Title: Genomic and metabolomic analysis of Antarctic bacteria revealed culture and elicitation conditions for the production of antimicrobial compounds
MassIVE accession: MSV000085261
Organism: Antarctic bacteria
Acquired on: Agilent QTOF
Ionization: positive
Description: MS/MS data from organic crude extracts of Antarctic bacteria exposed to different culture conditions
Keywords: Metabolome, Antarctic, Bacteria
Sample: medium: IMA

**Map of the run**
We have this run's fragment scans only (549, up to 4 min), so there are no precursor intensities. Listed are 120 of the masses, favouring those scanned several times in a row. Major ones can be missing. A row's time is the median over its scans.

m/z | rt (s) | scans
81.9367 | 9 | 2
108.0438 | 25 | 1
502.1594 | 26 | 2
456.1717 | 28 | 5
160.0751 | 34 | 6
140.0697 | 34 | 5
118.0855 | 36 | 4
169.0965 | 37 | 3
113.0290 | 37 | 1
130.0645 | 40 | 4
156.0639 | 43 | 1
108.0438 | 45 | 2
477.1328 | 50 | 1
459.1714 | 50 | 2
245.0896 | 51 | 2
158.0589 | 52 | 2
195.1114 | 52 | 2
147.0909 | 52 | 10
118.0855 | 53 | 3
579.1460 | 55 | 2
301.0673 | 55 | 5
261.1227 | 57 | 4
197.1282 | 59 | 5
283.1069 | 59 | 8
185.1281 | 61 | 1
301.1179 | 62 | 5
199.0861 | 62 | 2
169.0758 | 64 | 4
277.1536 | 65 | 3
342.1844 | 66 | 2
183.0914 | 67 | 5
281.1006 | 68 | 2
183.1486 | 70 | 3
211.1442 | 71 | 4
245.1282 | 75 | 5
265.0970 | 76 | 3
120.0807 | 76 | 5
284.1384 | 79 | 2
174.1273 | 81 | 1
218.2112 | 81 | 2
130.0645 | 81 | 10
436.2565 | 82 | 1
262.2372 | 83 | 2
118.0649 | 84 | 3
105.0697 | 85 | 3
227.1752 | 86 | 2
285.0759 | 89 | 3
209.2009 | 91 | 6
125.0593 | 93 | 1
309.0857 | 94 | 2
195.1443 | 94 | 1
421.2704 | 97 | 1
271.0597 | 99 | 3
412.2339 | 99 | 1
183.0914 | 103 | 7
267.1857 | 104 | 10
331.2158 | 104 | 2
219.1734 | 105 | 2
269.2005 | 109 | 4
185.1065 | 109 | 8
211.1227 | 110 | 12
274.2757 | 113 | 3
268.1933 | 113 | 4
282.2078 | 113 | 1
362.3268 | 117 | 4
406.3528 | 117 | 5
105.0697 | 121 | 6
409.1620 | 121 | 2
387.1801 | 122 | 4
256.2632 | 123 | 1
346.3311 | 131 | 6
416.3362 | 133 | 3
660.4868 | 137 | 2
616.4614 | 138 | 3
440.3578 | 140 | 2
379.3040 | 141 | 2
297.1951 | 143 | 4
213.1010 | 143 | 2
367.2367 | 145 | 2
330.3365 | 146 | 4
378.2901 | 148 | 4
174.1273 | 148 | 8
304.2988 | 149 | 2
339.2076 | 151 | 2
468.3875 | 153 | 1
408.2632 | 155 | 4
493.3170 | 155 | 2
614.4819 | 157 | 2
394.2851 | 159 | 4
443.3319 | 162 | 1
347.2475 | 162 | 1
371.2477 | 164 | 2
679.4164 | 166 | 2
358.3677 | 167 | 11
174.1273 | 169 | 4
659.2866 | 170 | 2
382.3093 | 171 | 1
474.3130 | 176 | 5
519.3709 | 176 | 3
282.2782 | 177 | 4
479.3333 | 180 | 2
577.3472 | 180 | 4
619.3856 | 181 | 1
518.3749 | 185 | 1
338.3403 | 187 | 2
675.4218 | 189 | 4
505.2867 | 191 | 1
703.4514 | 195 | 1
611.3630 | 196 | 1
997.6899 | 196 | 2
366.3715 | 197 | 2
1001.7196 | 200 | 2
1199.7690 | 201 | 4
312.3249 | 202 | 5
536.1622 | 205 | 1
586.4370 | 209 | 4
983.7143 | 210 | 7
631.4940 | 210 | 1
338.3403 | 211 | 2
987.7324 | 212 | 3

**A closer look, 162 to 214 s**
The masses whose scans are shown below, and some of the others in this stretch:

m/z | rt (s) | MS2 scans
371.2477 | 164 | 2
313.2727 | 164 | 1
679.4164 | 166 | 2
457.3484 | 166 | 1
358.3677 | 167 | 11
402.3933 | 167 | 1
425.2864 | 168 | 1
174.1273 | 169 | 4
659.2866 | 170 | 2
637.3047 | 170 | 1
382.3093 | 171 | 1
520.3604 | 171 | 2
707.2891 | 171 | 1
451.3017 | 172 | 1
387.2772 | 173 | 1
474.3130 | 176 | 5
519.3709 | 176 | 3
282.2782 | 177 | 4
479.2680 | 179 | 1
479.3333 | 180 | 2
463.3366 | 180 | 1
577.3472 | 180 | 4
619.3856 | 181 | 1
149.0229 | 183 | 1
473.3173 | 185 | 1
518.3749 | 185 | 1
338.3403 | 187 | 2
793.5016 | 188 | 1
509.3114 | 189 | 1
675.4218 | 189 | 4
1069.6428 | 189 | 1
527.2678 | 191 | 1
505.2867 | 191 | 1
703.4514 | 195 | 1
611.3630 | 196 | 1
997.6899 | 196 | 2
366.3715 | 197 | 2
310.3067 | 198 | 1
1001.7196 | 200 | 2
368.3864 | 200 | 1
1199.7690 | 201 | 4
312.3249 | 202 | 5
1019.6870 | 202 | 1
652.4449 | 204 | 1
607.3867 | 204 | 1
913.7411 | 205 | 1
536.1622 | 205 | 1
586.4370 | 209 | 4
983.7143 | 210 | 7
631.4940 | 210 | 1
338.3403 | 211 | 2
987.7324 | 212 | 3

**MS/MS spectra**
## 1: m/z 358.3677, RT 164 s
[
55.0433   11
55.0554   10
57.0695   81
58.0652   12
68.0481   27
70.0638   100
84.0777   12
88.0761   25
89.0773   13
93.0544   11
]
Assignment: Tentatively Stearyldiethanolamine, CCCCCCCCCCCCCCCCCCN(CCO)CCO or a related isomer (C22H47NO2, [M+H]+). Class: Organonitrogen compounds.

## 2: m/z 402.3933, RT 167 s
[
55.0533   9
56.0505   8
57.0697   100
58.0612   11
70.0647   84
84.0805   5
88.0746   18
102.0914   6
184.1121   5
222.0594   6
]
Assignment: Tentative composition C24H52NO3+.
Possible structures for C24H51NO3 [M+H]+ (probability): 2-[2-(2-hydroxyethoxy)ethyl-octadecylamino]ethanol, CCCCCCCCCCCCCCCCCCN(CCO)CCOCCO: 0.34; 2-[2-hydroxyethyl(2-octadecoxyethyl)amino]ethanol, CCCCCCCCCCCCCCCCCCOCCN(CCO)CCO: 0.04; none of these: 0.62

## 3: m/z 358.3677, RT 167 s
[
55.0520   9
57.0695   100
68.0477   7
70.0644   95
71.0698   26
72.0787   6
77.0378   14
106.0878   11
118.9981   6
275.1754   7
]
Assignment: C22H48NO2+; most likely C22H47NO2 as [M+H]+. No structure assigned. A better scan would help confirm this.
Possible structures for C22H47NO2 [M+H]+ (probability): Stearyldiethanolamine, CCCCCCCCCCCCCCCCCCN(CCO)CCO: 0.17; CC(CCOCCNCCOCCC(C)CC(C)(C)C)CC(C)(C)C: 0.03; none of these: 0.80

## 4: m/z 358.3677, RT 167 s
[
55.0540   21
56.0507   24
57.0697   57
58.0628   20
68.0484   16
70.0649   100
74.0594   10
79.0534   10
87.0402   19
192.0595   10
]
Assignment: Tentatively Stearyldiethanolamine, CCCCCCCCCCCCCCCCCCN(CCO)CCO or a related isomer (C22H47NO2, [M+H]+). Class: Organonitrogen compounds.

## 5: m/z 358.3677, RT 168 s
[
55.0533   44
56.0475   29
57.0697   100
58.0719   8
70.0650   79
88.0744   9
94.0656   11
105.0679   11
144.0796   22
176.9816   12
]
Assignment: C22H48NO2+; most likely C22H47NO2 as [M+H]+. No structure assigned.
Possible structures for C22H47NO2 [M+H]+ (probability): Stearyldiethanolamine, CCCCCCCCCCCCCCCCCCN(CCO)CCO: 0.18; CC(CCOCCNCCOCCC(C)CC(C)(C)C)CC(C)(C)C: 0.03; none of these: 0.79

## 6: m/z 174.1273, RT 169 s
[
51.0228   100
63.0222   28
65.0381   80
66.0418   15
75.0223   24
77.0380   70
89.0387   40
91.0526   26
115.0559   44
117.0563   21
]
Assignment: Assigned ions: 65.0381 C5H5+, 51.0228 C4H3+. [M+H]+ of C12H15N; best candidate, uncertain: 2,2,4-Trimethyl-1,2-dihydroquinoline, CC1=CC(C)(C)Nc2ccccc21.
Possible structures for C12H15N [M+H]+ (probability): 2,2,4-Trimethyl-1,2-dihydroquinoline, CC1=CC(C)(C)Nc2ccccc21: 0.55; none of these: 0.45

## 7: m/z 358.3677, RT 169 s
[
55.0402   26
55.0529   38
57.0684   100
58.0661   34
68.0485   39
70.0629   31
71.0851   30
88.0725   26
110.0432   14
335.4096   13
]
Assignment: Tentative composition C22H48NO2+.

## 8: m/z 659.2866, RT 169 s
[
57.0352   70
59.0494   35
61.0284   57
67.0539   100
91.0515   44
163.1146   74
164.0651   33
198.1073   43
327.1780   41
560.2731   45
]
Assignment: Small ions: 61.0284 C2H5O2+, 59.0494 C3H7O+.

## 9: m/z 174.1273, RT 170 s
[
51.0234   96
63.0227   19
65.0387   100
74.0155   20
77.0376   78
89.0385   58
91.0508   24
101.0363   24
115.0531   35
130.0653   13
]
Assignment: Losses from the precursor: C3H9N to 115.0531. Assigned product ions: 89.0385 C7H5+, 77.0376 C6H5+, 65.0387 C5H5+, 51.0234 C4H3+. [M+H]+ of C12H15N; best candidate, uncertain: 2,2,4-Trimethyl-1,2-dihydroquinoline, CC1=CC(C)(C)Nc2ccccc21.
Possible structures for C12H15N [M+H]+ (probability): 2,2,4-Trimethyl-1,2-dihydroquinoline, CC1=CC(C)(C)Nc2ccccc21: 0.55; none of these: 0.45

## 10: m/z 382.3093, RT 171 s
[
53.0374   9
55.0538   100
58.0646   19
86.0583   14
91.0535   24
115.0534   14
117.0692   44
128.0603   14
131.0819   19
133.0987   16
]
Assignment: Tentative composition C26H40NO+.
Possible structures for C26H39NO [M+H]+ (probability): CC(C)c1ccc2c(c1)CCC1C(C)(C(=O)NC3CCCCC3)CCCC21C: 0.18; none of these: 0.82

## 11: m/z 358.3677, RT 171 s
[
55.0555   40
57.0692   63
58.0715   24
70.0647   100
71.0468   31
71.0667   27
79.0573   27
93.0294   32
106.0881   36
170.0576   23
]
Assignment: C22H48NO2+; most likely C22H47NO2 as [M+H]+. No structure assigned. Some main peaks are unassigned, so the spectrum may be mixed.

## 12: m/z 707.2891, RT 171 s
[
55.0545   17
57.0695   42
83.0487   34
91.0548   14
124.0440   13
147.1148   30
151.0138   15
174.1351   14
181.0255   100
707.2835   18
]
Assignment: Small ions: 57.0695 C4H9+, 55.0545 C4H7+.

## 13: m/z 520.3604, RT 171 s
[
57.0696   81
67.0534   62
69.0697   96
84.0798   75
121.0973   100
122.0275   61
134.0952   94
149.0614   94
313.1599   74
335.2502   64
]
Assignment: Small ions: 84.0798 C5H10N+, 69.0697 C5H9+, 57.0696 C4H9+.

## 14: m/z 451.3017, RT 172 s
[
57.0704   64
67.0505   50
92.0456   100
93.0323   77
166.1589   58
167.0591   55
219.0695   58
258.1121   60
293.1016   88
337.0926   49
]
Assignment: Small ions: 166.1589 C11H20N+, 57.0704 C4H9+.

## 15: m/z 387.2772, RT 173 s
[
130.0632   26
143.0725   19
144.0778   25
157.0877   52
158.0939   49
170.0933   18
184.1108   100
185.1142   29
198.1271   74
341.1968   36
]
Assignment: Tentative composition C27H35N2+. Some main peaks are unassigned, so the spectrum may be mixed.

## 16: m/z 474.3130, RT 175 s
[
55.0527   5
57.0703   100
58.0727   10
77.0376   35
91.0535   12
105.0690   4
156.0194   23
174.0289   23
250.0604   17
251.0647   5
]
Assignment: Fragments: 250.0604 C12H13NO3P+, 105.0690 C8H9+, 91.0535 C7H7+, 77.0376 C6H5+, 57.0703 C4H9+, 55.0527 C4H7+. Tentative composition C28H45NO3P+. Class: Benzene and substituted derivatives.
Possible structures for C28H44NO3P [M+H]+ (probability): CC(C)(C)c1ccc(OP(N)(=O)Oc2ccc(C(C)(C)C)cc2C(C)(C)C)c(C(C)(C)C)c1 (in silico): 0.15; none of these: 0.85

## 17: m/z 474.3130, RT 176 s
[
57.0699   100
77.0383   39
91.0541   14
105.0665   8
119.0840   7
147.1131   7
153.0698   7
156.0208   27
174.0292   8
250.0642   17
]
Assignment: Tentative composition C28H45NO3P+.
Possible structures for C28H44NO3P [M+H]+ (probability): CC(C)(C)c1ccc(OP(N)(=O)Oc2ccc(C(C)(C)C)cc2C(C)(C)C)c(C(C)(C)C)c1 (in silico): 0.15; none of these: 0.85

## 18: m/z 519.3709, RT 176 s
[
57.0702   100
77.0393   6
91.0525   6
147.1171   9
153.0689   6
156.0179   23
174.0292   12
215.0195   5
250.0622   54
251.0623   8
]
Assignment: Small ions: 147.1171 C11H15+, 57.0702 C4H9+.

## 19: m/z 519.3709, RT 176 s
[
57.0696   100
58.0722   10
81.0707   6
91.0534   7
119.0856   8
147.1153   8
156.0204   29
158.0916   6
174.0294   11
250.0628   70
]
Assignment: Small ions: 119.0856 C9H11+, 81.0707 C6H9+, 57.0696 C4H9+.

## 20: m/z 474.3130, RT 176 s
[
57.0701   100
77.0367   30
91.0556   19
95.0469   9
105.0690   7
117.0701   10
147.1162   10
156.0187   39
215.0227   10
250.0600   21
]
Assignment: Fragment formulas: 250.0600 C12H13NO3P+, 147.1162 C11H15+, 117.0701 C9H9+, 105.0690 C8H9+, 77.0367 C6H5+, 57.0701 C4H9+. Tentative composition C28H45NO3P+. Class: Benzene and substituted derivatives.
Possible structures for C28H44NO3P [M+H]+ (probability): CC(C)(C)c1ccc(OP(N)(=O)Oc2ccc(C(C)(C)C)cc2C(C)(C)C)c(C(C)(C)C)c1 (in silico): 0.15; none of these: 0.85

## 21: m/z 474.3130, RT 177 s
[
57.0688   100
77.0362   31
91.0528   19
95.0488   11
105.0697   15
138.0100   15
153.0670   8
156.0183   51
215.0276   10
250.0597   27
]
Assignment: Peaks explained: 250.0597 C12H13NO3P+, 105.0697 C8H9+, 91.0528 C7H7+, 57.0688 C4H9+. Tentative composition C28H45NO3P+. Class: Benzene and substituted derivatives.
Possible structures for C28H44NO3P [M+H]+ (probability): CC(C)(C)c1ccc(OP(N)(=O)Oc2ccc(C(C)(C)C)cc2C(C)(C)C)c(C(C)(C)C)c1 (in silico): 0.15; none of these: 0.85

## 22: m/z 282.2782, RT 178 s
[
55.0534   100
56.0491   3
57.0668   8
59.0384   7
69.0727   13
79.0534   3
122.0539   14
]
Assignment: Composition C18H36NO+; not identified further. A better scan would help confirm this.

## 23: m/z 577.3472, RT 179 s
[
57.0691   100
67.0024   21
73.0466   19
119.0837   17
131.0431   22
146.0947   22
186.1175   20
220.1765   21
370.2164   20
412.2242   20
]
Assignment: Small ions: 57.0691 C4H9+.

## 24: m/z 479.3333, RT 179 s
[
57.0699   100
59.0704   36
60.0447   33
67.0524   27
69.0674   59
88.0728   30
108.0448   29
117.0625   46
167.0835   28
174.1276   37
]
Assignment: Small ions: 174.1276 C12H16N+, 60.0447 C2H6NO+, 57.0699 C4H9+.

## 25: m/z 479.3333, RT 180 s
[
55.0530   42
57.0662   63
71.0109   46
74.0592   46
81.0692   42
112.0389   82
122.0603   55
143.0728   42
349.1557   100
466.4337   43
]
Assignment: Small ions: 74.0592 C3H8NO+, 71.0109 C3H3O2+, 55.0530 C4H7+.

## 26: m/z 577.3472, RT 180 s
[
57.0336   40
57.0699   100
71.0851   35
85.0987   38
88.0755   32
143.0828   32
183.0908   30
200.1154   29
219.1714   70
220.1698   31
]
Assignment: Small ions: 88.0755 C4H10NO+, 71.0851 C5H11+, 57.0699 C4H9+, 57.0336 C3H5O+.

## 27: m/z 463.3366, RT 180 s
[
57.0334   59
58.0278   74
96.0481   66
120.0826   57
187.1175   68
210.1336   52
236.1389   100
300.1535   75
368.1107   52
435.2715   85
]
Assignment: Small ions: 58.0278 C2H4NO+, 57.0334 C3H5O+.

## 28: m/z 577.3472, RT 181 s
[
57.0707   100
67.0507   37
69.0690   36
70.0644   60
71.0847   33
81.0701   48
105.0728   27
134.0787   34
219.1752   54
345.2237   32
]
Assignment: Small ions: 81.0701 C6H9+, 71.0847 C5H11+, 70.0644 C4H8N+, 69.0690 C5H9+, 57.0707 C4H9+.

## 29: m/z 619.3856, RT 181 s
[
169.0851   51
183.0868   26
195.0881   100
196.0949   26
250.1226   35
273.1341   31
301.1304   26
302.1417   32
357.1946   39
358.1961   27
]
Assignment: C41H51N2O3+; most likely C41H50N2O3 as [M+H]+. No structure assigned. A better scan would help confirm this.

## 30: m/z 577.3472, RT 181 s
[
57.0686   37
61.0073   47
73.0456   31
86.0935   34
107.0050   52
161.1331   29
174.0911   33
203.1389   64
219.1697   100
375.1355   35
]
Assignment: Small ions: 57.0686 C4H9+.

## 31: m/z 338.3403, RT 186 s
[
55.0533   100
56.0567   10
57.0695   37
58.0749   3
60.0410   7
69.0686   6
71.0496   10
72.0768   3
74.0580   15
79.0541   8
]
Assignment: Composition C22H44NO+; not identified further.

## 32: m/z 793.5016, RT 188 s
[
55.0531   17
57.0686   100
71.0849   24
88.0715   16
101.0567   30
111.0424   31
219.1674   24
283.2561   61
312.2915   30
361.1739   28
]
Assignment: Small ions: 71.0849 C5H11+, 57.0686 C4H9+, 55.0531 C4H7+.

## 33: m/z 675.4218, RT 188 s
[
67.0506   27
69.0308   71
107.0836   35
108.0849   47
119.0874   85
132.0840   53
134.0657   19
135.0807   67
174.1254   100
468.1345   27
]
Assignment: Unassigned.

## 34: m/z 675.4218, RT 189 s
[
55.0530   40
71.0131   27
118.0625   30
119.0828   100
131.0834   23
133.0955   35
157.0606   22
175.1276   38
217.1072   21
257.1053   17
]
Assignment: Small ions: 133.0955 C5H13N2O2+, 71.0131 C3H3O2+, 55.0530 C4H7+.

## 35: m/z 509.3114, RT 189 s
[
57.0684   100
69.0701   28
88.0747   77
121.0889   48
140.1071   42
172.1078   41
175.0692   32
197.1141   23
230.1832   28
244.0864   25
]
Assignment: Composition C30H47NaO3P+; not identified further. Another ion of the same compound would help confirm this.

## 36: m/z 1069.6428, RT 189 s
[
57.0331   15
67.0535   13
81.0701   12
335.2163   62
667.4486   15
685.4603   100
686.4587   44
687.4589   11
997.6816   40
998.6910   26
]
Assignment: Small ions: 81.0701 C6H9+, 57.0331 C3H5O+.

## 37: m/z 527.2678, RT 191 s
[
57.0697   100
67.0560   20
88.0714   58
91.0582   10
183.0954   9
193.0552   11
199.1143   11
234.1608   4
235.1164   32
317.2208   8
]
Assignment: Tentative composition C29H45NaO3PS+. Another ion of the same compound would help confirm this.

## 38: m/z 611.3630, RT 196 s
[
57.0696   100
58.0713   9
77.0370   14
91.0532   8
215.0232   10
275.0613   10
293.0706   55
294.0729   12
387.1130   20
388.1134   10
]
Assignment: C40H52O3P+; most likely C40H51O3P as [M+H]+. No structure assigned. Class: Benzene and substituted derivatives.
Possible structures for C40H51O3P [M+H]+ (probability): CC(C)(C)c1ccc(OP(=O)(Oc2ccc(C(C)(C)C)cc2C(C)(C)C)c2ccc(-c3ccccc3)cc2)c(C(C)(C)C)c1: 0.07; CC(C)(C)c1ccc(OP(Oc2ccccc2-c2ccccc2)Oc2ccc(C(C)(C)C)cc2C(C)(C)C)c(C(C)(C)C)c1 (in silico): 0.05; CC(C)(C)c1ccc(OP(Oc2ccc(-c3ccccc3)cc2)Oc2ccc(C(C)(C)C)cc2C(C)(C)C)c(C(C)(C)C)c1 (in silico): 0.03; none of these: 0.85

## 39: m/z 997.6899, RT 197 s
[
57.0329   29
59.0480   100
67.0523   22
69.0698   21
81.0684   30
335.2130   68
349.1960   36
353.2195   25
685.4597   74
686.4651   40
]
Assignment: Tentative composition C57H98NaO12+. A better scan would help confirm this.

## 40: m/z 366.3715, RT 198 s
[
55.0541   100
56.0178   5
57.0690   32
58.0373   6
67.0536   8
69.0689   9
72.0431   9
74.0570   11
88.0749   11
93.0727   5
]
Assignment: Ranked ion formulas (unconfirmed): C24H48NO+, score 0.89. The first would be C24H47NO as [M+H]+. If C24H48NO+: assigned ions: 88.0749 C4H10NO+, 72.0431 C3H6NO+, 57.0690 C4H9+, 55.0541 C4H7+.

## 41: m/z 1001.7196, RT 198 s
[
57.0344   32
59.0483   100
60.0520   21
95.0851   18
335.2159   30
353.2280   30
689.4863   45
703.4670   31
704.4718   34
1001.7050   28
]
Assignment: Tentative composition C57H102NaO12+.

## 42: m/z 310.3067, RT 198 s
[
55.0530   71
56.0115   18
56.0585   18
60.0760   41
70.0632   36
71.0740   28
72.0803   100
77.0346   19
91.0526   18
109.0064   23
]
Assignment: Tentatively 1-Hexadecanoylpyrrolidine, CCCCCCCCCCCCCCCC(=O)N1CCCC1 or a related isomer (C20H39NO, [M+H]+).

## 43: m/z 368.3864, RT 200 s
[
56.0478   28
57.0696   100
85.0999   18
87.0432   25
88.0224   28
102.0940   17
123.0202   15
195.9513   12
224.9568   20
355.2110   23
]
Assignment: Small ions: 87.0432 C4H7O2+, 85.0999 C6H13+, 57.0696 C4H9+, 56.0478 C3H6N+. Ranked ion formulas (unconfirmed): C24H50NO+, score 0.24.

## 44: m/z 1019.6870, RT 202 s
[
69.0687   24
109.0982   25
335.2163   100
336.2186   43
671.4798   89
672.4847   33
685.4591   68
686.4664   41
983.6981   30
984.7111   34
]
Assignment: Small ions: 69.0687 C5H9+.

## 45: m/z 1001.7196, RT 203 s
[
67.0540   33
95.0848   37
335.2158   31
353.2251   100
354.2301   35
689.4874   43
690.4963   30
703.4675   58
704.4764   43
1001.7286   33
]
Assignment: Tentative composition C57H102NaO12+.

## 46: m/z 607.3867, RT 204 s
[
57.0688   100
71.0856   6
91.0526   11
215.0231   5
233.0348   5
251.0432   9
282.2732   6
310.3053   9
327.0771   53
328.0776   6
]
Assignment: C38H56O4P+; most likely C38H55O4P as [M+H]+. No structure assigned.
Possible structures for C38H55O4P [M+H]+ (probability): (2-tert-butylphenyl) bis(2,4-ditert-butylphenyl) phosphate, CC(C)(C)c1ccc(OP(=O)(Oc2ccccc2C(C)(C)C)Oc2ccc(C(C)(C)C)cc2C(C)(C)C)c(C(C)(C)C)c1: 0.07; CC(C)(C)c1ccc(OP(=O)(Oc2ccc(C(C)(C)C)cc2C(C)(C)C)Oc2ccc(C(C)(C)C)cc2C(C)(C)C)cc1 (in silico): 0.03; none of these: 0.90

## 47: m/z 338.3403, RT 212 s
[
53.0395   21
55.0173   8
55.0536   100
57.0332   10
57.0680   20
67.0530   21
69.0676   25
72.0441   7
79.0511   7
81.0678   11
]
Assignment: Assigned product ions: 72.0441 C3H6NO+, 67.0530 C5H7+, 57.0332 C3H5O+, 55.0536 C4H7+, 55.0173 C3H3O+, 53.0395 C4H5+. Composition C22H44NO+; not identified further.

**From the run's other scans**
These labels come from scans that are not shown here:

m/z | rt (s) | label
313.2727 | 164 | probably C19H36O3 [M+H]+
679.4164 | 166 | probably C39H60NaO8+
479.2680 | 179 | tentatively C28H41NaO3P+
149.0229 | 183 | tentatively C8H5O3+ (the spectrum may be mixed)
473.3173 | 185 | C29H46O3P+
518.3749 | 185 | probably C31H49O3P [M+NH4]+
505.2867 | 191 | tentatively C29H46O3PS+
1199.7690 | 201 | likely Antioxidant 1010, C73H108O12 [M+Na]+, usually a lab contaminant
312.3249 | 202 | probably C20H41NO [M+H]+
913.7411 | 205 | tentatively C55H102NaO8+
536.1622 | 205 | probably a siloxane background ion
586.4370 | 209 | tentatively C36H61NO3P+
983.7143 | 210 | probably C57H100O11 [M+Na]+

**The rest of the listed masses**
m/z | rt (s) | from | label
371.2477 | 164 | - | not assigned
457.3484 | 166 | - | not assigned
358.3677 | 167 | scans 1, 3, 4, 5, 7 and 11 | tentatively Stearyldiethanolamine or an isomer, C22H47NO2 [M+H]+, usually a lab contaminant
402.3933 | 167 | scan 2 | tentatively C24H52NO3+
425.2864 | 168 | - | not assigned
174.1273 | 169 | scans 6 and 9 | tentatively 2,2,4-Trimethyl-1,2-dihydroquinoline, C12H15N [M+H]+, usually a lab contaminant
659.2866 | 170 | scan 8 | not assigned
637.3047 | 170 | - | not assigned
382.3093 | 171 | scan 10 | tentatively C26H40NO+
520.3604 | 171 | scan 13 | not assigned
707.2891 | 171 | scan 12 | not assigned
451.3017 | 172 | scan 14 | not assigned
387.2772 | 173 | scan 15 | tentatively C27H35N2+ (the spectrum may be mixed)
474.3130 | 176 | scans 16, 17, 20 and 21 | tentatively C28H45NO3P+
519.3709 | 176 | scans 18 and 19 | not assigned
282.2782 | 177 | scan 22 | probably C18H36NO+
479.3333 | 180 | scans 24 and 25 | not assigned
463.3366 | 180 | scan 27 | not assigned
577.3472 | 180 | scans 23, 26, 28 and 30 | not assigned
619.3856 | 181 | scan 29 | probably C41H50N2O3 [M+H]+
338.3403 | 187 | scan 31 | C22H44NO+
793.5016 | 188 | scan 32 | not assigned
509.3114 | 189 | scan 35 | probably C30H47NaO3P+
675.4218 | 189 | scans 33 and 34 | not assigned
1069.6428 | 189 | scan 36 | not assigned
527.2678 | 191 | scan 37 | tentatively C29H45NaO3PS+
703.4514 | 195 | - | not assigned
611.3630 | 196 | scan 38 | probably C40H51O3P [M+H]+
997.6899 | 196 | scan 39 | tentatively C57H98NaO12+
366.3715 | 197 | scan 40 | not assigned
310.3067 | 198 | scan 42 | tentatively 1-Hexadecanoylpyrrolidine or an isomer, C20H39NO [M+H]+
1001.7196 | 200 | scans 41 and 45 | tentatively C57H102NaO12+
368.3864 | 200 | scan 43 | not assigned
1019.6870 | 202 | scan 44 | not assigned
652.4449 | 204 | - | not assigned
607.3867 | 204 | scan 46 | probably C38H55O4P [M+H]+
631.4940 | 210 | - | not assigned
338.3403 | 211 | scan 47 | C22H44NO+
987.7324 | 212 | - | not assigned